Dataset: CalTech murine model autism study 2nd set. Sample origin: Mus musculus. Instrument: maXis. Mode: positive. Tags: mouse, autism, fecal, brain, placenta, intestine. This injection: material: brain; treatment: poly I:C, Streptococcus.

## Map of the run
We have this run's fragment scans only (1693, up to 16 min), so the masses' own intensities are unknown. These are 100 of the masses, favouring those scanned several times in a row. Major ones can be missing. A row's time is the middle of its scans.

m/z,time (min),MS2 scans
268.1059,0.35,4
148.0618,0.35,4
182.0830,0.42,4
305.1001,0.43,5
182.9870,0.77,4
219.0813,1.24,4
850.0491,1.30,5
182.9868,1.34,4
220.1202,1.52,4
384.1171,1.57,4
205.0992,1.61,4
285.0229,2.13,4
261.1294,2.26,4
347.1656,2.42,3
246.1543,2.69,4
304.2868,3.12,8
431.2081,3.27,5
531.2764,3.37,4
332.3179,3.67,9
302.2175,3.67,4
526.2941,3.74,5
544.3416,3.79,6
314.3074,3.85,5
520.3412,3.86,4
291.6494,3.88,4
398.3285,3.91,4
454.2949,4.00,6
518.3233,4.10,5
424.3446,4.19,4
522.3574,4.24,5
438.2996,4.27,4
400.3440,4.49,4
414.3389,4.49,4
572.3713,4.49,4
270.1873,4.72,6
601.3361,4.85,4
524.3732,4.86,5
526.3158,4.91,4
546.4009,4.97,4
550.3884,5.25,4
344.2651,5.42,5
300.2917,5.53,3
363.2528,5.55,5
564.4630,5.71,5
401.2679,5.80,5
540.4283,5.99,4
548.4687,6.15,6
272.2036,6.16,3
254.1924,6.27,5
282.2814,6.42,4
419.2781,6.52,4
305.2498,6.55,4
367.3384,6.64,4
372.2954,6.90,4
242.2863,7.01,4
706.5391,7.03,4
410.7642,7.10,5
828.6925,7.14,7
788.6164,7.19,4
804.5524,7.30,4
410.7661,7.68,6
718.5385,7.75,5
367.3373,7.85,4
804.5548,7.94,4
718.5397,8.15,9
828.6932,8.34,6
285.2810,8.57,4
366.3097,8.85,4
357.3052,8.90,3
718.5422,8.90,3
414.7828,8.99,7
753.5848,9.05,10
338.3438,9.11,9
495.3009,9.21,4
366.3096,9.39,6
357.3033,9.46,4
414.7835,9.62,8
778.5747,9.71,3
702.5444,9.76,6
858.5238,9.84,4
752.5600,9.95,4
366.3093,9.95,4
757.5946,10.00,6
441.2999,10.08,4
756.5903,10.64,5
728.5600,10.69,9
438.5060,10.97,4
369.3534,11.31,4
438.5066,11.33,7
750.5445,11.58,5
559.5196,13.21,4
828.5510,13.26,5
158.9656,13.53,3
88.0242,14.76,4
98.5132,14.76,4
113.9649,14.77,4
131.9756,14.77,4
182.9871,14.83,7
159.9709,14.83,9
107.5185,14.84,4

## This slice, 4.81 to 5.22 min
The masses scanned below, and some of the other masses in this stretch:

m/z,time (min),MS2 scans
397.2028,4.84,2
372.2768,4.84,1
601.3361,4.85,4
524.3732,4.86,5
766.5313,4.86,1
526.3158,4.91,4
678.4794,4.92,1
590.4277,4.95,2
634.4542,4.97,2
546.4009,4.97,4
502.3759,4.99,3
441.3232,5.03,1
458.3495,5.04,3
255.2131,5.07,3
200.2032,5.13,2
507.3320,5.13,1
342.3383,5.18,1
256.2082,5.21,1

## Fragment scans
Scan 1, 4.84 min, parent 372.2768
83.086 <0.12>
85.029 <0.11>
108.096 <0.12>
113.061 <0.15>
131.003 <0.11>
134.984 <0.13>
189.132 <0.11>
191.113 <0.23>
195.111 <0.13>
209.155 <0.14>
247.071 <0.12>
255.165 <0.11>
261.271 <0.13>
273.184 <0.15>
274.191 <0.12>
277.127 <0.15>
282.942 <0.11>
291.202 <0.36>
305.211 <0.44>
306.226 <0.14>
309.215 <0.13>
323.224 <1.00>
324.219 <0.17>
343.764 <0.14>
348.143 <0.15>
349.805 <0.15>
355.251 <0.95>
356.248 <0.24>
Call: Ion formula probably C20H38NO5+.
Peak formulas, by exact mass:
- 83.086 C6H11+
- 85.029 C4H5O2+
- 113.061 C6H9O2+
- 209.155 C13H21O2+
- 305.211 C19H29O3+
- 323.224 C19H31O4+
- 324.219 C18H30NO4+
- 355.251 C20H35O5+
- 356.248 C19H34NO5+

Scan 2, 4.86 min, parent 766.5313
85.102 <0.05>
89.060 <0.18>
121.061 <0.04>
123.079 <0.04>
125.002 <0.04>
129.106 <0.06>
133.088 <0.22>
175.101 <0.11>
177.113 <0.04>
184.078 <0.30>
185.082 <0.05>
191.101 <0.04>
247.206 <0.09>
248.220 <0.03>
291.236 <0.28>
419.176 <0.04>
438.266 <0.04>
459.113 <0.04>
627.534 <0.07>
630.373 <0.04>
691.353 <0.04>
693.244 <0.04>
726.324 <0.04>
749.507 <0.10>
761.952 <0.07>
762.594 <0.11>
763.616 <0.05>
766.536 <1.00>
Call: Ion formula probably C39H76NO13+.
Peak formulas, by exact mass:
- 85.102 C6H13+
- 89.060 C4H9O2+
- 133.088 C6H13O3+
- 177.113 C8H17O4+
- 184.078 C12H10NO+
- 247.206 C17H27O+
- 291.236 C19H31O2+
- 749.507 C39H73O13+
- 766.536 C39H76NO13+ (precursor)

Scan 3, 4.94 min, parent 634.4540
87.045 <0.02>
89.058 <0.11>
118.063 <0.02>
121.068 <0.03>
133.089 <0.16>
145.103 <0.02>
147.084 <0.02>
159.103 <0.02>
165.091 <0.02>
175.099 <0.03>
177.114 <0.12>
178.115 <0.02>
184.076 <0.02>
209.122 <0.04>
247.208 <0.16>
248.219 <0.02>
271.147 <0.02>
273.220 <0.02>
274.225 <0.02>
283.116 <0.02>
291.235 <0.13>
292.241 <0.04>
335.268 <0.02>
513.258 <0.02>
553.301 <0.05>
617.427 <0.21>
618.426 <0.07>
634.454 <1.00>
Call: Composition C33H64NO10+; not identified further.
Peak formulas, by exact mass:
- 87.045 C4H7O2+
- 133.089 C6H13O3+
- 145.103 C11H13+
- 159.103 C8H15O3+
- 165.091 C10H13O2+
- 175.099 C8H15O4+
- 177.114 C8H17O4+
- 184.076 C12H10NO+
- 247.208 C17H27O+
- 291.235 C19H31O2+
- 617.427 C33H61O10+
- 618.426 C32H60NO10+
- 634.454 C33H64NO10+ (precursor)

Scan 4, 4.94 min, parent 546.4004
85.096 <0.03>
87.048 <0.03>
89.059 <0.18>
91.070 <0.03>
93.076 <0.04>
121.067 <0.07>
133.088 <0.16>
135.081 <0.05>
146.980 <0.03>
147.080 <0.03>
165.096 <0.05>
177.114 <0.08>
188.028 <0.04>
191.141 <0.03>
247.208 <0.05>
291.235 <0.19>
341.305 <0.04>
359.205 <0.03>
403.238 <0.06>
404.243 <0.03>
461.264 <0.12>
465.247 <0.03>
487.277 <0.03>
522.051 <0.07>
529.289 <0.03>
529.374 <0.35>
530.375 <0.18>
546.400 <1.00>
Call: Ion formula probably C29H56NO8+.
Peak formulas, by exact mass:
- 121.067 C8H9O+
- 135.081 C9H11O+
- 247.208 C17H27O+
- 291.235 C19H31O2+
- 341.305 C21H41O3+
- 403.238 C20H35O8+
- 529.374 C29H53O8+
- 530.375 C28H52NO8+
- 546.400 C29H56NO8+ (precursor)

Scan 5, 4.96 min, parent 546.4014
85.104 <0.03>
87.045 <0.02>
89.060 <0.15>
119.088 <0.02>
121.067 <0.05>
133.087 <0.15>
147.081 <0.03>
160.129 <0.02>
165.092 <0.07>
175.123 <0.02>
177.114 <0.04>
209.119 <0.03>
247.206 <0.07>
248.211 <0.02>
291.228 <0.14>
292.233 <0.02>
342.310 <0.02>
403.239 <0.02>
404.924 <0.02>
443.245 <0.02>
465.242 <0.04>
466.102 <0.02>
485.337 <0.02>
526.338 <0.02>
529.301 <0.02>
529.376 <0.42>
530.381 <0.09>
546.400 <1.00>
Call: C29H56NO8+; most likely C29H52O8 as [M+NH4]+. No structure assigned. Class: Phenol ethers.
Structure candidates for C29H52O8 [M+NH4]+, most likely first:
- CCCCCCCCCc1ccc(OCCOCCOCCOCCOCCOCCOCCO)cc1 (43%)
- CC(C)CCCCCCc1ccc(OCCOCCOCCOCCOCCOCCOCCO)cc1 (7%)
- CCCCCCCCCc1ccccc1OCCOCCOCCOCCOCCOCCOCCO (5%)
- other (45%)
Peak formulas, by exact mass:
- 87.045 C4H7O2+
- 119.088 C9H11+
- 121.067 C8H9O+
- 147.081 C10H11O+
- 165.092 C10H13O2+
- 209.119 C12H17O3+
- 247.206 C17H27O+
- 403.239 C20H35O8+
- 529.376 C29H53O8+
- 546.400 C29H56NO8+ (precursor)

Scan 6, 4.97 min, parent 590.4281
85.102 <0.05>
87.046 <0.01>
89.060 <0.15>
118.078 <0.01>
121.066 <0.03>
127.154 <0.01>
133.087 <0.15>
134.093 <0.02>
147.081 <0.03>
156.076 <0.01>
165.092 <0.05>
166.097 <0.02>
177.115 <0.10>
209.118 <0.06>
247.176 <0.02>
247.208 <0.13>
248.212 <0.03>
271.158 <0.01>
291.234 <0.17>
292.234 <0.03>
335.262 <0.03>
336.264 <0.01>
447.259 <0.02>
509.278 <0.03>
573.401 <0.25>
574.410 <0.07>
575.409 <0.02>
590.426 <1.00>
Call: C31H60NO9+; most likely C31H56O9 as [M+NH4]+. No structure assigned.
Structure candidates for C31H56O9 [M+NH4]+, most likely first:
- CCCCCCC(C)(C)c1ccc(OCCOCCOCCOCCOCCOCCOCCOCCO)cc1 (19%)
- CCCCCCCCCc1ccc(OCCOCCOCCOCCOCCOCCOCCOCCO)cc1 (18%)
- other (63%)
Peak formulas, by exact mass:
- 85.102 C6H13+
- 87.046 C4H7O2+
- 121.066 C8H9O+
- 147.081 C10H11O+
- 165.092 C10H13O2+
- 209.118 C12H17O3+
- 247.208 C17H27O+
- 271.158 C14H23O5+
- 291.234 C19H31O2+
- 447.259 C22H39O9+
- 573.401 C31H57O9+
- 590.426 C31H60NO9+ (precursor)

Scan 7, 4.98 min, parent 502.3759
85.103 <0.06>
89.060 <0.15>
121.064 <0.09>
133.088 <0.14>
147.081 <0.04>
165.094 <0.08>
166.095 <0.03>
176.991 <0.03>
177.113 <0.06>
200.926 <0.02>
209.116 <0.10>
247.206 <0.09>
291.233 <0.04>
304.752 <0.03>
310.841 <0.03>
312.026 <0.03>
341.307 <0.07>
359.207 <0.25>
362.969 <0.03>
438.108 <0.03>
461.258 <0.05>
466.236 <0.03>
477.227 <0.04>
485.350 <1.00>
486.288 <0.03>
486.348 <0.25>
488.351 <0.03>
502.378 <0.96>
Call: Ion formula probably C27H52NO7+. This scan alone may not settle the call.
Peak formulas, by exact mass:
- 85.103 C6H13+
- 121.064 C8H9O+
- 147.081 C10H11O+
- 247.206 C17H27O+
- 341.307 C21H41O3+
- 359.207 C18H31O7+
- 485.350 C27H49O7+
- 486.348 C26H48NO7+
- 502.378 C27H52NO7+ (precursor)

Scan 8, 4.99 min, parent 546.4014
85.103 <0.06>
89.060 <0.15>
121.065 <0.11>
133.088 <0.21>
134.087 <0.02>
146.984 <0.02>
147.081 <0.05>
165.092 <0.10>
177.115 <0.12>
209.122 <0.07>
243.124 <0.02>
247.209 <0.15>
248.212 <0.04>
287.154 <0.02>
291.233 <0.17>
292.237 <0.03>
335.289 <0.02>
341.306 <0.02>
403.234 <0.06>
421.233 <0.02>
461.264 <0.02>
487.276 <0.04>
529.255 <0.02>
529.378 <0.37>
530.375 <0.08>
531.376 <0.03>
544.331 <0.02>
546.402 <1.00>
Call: Composition C29H56NO8+; not identified further.
Peak formulas, by exact mass:
- 85.103 C6H13+
- 121.065 C8H9O+
- 147.081 C10H11O+
- 165.092 C10H13O2+
- 243.124 C12H19O5+
- 247.209 C17H27O+
- 291.233 C19H31O2+
- 341.306 C21H41O3+
- 403.234 C20H35O8+
- 529.378 C29H53O8+
- 530.375 C28H52NO8+
- 546.402 C29H56NO8+ (precursor)

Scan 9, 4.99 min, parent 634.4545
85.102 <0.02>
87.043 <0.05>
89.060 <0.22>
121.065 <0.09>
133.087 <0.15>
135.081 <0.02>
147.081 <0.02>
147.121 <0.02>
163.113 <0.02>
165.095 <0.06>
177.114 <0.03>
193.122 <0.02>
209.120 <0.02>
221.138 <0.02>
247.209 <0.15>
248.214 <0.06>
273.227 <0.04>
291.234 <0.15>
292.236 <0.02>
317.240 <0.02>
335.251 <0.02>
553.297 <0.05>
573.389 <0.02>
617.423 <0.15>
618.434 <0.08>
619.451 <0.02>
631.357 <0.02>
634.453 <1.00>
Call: Composition C33H64NO10+; not identified further. Class: Phenol ethers.
Peak formulas, by exact mass:
- 85.102 C6H13+
- 87.043 C4H7O2+
- 89.060 C4H9O2+
- 121.065 C8H9O+
- 133.087 C6H13O3+
- 135.081 C9H11O+
- 147.081 C10H11O+
- 163.113 C11H15O+
- 177.114 C8H17O4+
- 193.122 C12H17O2+
- 209.120 C12H17O3+
- 221.138 C10H21O5+
- 247.209 C17H27O+
- 291.234 C19H31O2+
- 634.453 C33H64NO10+ (precursor)

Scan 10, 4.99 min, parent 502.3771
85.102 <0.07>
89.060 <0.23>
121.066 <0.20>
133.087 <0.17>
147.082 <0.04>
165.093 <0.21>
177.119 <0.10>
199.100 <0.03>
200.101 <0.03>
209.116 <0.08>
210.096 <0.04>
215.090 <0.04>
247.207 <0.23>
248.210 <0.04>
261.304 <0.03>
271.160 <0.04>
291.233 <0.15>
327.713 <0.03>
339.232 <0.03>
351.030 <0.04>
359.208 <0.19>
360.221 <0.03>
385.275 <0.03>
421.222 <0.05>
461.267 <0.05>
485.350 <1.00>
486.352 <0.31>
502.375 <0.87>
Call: C27H52NO7+; most likely C27H48O7 as [M+NH4]+. No structure assigned. This scan alone may not settle the call.
Structure candidates for C27H48O7 [M+NH4]+, most likely first:
- CCCCCCC(C)(C)c1ccc(OCCOCCOCCOCCOCCOCCO)cc1 (11%)
- CCCCCCCCCc1ccc(OCCOCCOCCOCCOCCOCCO)cc1 (10%)
- other (79%)
Peak formulas, by exact mass:
- 85.102 C6H13+
- 121.066 C8H9O+
- 147.082 C10H11O+
- 165.093 C10H13O2+
- 247.207 C17H27O+
- 359.208 C18H31O7+
- 485.350 C27H49O7+
- 502.375 C27H52NO7+ (precursor)

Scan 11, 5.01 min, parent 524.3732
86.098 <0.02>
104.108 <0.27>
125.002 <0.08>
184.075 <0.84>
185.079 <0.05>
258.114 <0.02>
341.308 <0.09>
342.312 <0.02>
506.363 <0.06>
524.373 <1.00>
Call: Fragments are those of a lysophosphatidylcholine. Mass fits LPC 18:0, C26H54NO7P, as [M+H]+. The spectrum gives chain length, not branching or attachment site.
Peak formulas, by exact mass:
- 104.108 C5H14NO+
- 125.002 C2H6O4P+
- 341.308 C21H41O3+
- 506.363 C26H53NO6P+
- 524.373 C26H55NO7P+ (precursor)

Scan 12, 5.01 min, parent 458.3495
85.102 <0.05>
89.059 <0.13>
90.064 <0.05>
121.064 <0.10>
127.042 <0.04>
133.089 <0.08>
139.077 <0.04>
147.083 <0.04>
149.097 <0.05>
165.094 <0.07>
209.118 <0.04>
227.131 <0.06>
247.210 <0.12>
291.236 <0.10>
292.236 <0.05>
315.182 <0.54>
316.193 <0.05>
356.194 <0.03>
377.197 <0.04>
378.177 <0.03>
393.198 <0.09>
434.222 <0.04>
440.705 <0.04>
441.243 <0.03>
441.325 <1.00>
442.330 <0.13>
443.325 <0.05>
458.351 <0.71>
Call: C25H48NO6+; most likely C25H44O6 as [M+NH4]+. No structure assigned.
Structure candidates for C25H44O6 [M+NH4]+, most likely first:
- CCCCCCC(C)(C)c1ccc(OCCOCCOCCOCCOCCO)cc1 (50%)
- CCCCCCCCCc1ccc(OCCOCCOCCOCCOCCO)cc1 (6%)
- CCC(C)CCC(CC)c1ccc(OCCOCCOCCOCCOCCO)cc1 (4%)
- CCCCCC(C)(CC)c1ccc(OCCOCCOCCOCCOCCO)cc1 (4%)
- other (36%)
Peak formulas, by exact mass:
- 85.102 C6H13+
- 127.042 C6H7O3+
- 139.077 C8H11O2+
- 147.083 C10H11O+
- 149.097 C10H13O+
- 165.094 C10H13O2+
- 209.118 C12H17O3+
- 227.131 C12H19O4+
- 247.210 C17H27O+
- 315.182 C16H27O6+
- 441.325 C25H45O6+
- 458.351 C25H48NO6+ (precursor)

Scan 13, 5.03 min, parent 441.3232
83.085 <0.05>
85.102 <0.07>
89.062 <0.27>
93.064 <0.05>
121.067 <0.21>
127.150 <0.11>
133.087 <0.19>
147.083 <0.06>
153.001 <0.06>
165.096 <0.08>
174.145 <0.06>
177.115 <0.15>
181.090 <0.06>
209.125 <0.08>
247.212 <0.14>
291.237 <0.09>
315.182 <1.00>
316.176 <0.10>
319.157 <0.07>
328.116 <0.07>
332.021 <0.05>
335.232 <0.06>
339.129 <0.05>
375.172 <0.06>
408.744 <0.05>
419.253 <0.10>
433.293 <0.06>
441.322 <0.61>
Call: Comes out with scan 12, and together they fit one molecule, C25H44O6, as [M+NH4]+ there and [M+H]+ here. So this ion is probably C25H45O6+.
Peak formulas, by exact mass:
- 83.085 C6H11+
- 85.102 C6H13+
- 121.067 C8H9O+
- 127.150 C9H19+
- 147.083 C10H11O+
- 177.115 C8H17O4+
- 291.237 C19H31O2+
- 315.182 C16H27O6+
- 441.322 C25H45O6+ (precursor)

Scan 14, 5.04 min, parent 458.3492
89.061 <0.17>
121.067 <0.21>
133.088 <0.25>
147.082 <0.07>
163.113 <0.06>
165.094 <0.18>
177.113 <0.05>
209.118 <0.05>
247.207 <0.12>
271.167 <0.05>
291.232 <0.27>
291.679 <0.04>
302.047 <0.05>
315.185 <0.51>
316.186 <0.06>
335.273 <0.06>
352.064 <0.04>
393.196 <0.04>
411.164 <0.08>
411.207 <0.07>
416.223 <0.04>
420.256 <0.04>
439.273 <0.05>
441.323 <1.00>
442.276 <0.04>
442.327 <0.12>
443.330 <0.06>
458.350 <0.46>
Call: C25H48NO6+; most likely C25H44O6 as [M+NH4]+. No structure assigned.
Structure candidates for C25H44O6 [M+NH4]+, most likely first:
- CCCCCCC(C)(C)c1ccc(OCCOCCOCCOCCOCCO)cc1 (50%)
- CCCCCCCCCc1ccc(OCCOCCOCCOCCOCCO)cc1 (6%)
- CCC(C)CCC(CC)c1ccc(OCCOCCOCCOCCOCCO)cc1 (4%)
- CCCCCC(C)(CC)c1ccc(OCCOCCOCCOCCOCCO)cc1 (4%)
- other (36%)
Peak formulas, by exact mass:
- 121.067 C8H9O+
- 147.082 C10H11O+
- 163.113 C11H15O+
- 209.118 C12H17O3+
- 247.207 C17H27O+
- 315.185 C16H27O6+
- 441.323 C25H45O6+
- 458.350 C25H48NO6+ (precursor)

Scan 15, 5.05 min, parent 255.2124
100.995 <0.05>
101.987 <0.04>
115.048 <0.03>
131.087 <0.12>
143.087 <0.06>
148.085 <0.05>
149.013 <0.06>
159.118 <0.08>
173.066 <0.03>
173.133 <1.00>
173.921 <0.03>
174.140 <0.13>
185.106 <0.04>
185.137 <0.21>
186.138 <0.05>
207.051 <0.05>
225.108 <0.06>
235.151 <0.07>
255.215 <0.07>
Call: Composition C19H27+; not identified further. This scan alone may not settle the call.
Structure candidates, most likely first:
- 18-Norabieta-8,11,13-trien-4-ol, CC(C)c1ccc2c(c1)CCC1C(C)(O)CCCC21C as [M+H-H2O]+ (28%)
- CC1=CCCC2(C)c3ccc(C(C)C)cc3CCC12 as [M+H]+ (in silico) (5%)
- CC1=CCC2(C)c3ccc(C(C)C)cc3CCC2C1 as [M+H]+ (3%)
- other (64%)
Peak formulas, by exact mass:
- 131.087 C10H11+
- 143.087 C11H11+
- 159.118 C12H15+
- 173.133 C13H17+
- 255.215 C19H27+ (precursor)

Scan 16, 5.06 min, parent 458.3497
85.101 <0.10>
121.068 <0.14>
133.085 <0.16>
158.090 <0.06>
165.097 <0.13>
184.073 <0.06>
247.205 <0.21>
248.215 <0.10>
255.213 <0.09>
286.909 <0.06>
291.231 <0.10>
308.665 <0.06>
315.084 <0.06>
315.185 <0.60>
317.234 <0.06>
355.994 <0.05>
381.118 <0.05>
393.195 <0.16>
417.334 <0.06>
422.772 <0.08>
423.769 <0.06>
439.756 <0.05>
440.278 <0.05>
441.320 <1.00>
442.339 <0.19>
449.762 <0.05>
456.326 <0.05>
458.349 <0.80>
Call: C25H48NO6+; most likely C25H44O6 as [M+NH4]+. No structure assigned. This scan alone may not settle the call.
Structure candidates for C25H44O6 [M+NH4]+, most likely first:
- CCCCCCC(C)(C)c1ccc(OCCOCCOCCOCCOCCO)cc1 (45%)
- CCCCCCCCCc1ccc(OCCOCCOCCOCCOCCO)cc1 (5%)
- CCC(C)CCC(CC)c1ccc(OCCOCCOCCOCCOCCO)cc1 (3%)
- CCCCCC(C)(CC)c1ccc(OCCOCCOCCOCCOCCO)cc1 (3%)
- other (44%)
Peak formulas, by exact mass:
- 85.101 C6H13+
- 247.205 C17H27O+
- 315.185 C16H27O6+
- 317.234 C17H33O5+
- 441.320 C25H45O6+
- 458.349 C25H48NO6+ (precursor)

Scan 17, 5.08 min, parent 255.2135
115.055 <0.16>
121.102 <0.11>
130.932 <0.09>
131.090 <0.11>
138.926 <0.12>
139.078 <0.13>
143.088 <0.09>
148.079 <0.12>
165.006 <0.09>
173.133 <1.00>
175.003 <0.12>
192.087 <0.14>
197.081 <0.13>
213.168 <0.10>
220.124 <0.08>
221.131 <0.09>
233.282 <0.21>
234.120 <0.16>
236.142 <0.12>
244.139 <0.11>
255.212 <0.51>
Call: Ion formula probably C19H27+. This scan alone may not settle the call.

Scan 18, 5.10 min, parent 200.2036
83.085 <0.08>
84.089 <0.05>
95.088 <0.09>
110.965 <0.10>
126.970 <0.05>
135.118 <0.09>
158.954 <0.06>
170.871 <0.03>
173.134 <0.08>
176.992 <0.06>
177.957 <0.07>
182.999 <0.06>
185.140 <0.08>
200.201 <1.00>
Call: Ion formula probably C12H26NO+. This scan alone may not settle the call.

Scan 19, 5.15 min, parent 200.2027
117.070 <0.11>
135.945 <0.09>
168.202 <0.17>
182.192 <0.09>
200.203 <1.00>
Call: Ion formula probably C12H26NO+. This scan alone may not settle the call.

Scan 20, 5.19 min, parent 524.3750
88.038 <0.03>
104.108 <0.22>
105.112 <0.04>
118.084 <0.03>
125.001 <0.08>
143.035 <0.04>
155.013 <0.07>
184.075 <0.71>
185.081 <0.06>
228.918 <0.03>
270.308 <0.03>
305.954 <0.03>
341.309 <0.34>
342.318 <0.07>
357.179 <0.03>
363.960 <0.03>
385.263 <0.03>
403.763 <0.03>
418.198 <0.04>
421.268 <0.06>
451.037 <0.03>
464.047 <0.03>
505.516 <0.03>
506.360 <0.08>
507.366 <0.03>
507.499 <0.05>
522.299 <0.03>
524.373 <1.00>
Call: Fragments are those of a lysophosphatidylcholine. Mass fits LPC 18:0, C26H54NO7P, as [M+H]+.
Peak formulas, by exact mass:
- 88.038 C3H6NO2+
- 104.108 C5H14NO+
- 125.001 C2H6O4P+
- 143.035 C6H7O4+
- 184.075 C5H15NO4P+
- 341.309 C21H41O3+
- 342.318 C24H40N+
- 506.360 C26H53NO6P+
- 524.373 C26H55NO7P+ (precursor)

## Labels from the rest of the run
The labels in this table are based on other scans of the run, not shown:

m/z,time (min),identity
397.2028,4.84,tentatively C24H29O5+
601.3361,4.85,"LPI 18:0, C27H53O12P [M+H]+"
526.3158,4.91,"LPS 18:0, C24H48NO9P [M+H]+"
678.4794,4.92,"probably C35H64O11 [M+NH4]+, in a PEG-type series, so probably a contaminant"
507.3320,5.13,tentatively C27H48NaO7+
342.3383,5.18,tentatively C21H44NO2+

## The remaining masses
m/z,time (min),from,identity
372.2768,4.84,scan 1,tentatively C20H38NO5+
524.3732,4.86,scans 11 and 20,"LPC 18:0, C26H54NO7P [M+H]+"
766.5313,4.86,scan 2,tentatively C39H76NO13+
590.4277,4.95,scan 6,"probably C31H56O9 [M+NH4]+, in a PEG-type series, so probably a contaminant"
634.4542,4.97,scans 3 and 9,"C33H64NO10+, in a PEG-type series, so probably a contaminant"
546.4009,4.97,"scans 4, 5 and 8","probably C29H52O8 [M+NH4]+, in a PEG-type series, so probably a contaminant"
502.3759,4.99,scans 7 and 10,"probably C27H48O7 [M+NH4]+, in a PEG-type series, so probably a contaminant"
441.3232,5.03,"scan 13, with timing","probably [M+H]+ of the molecule that gives 458.3495 (C25H44O6), in a PEG-type series, so probably a contaminant"
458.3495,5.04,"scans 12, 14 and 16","probably C25H44O6 [M+NH4]+, in a PEG-type series, so probably a contaminant"
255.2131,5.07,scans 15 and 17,probably C19H27+
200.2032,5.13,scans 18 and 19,tentatively C12H26NO+
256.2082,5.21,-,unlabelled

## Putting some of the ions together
- At 5.04 min, 2 masses probably come from one molecule, C25H44O6, in a PEG-type series, so probably a contaminant: 458.3495 [M+NH4]+ and 441.3232 [M+H]+.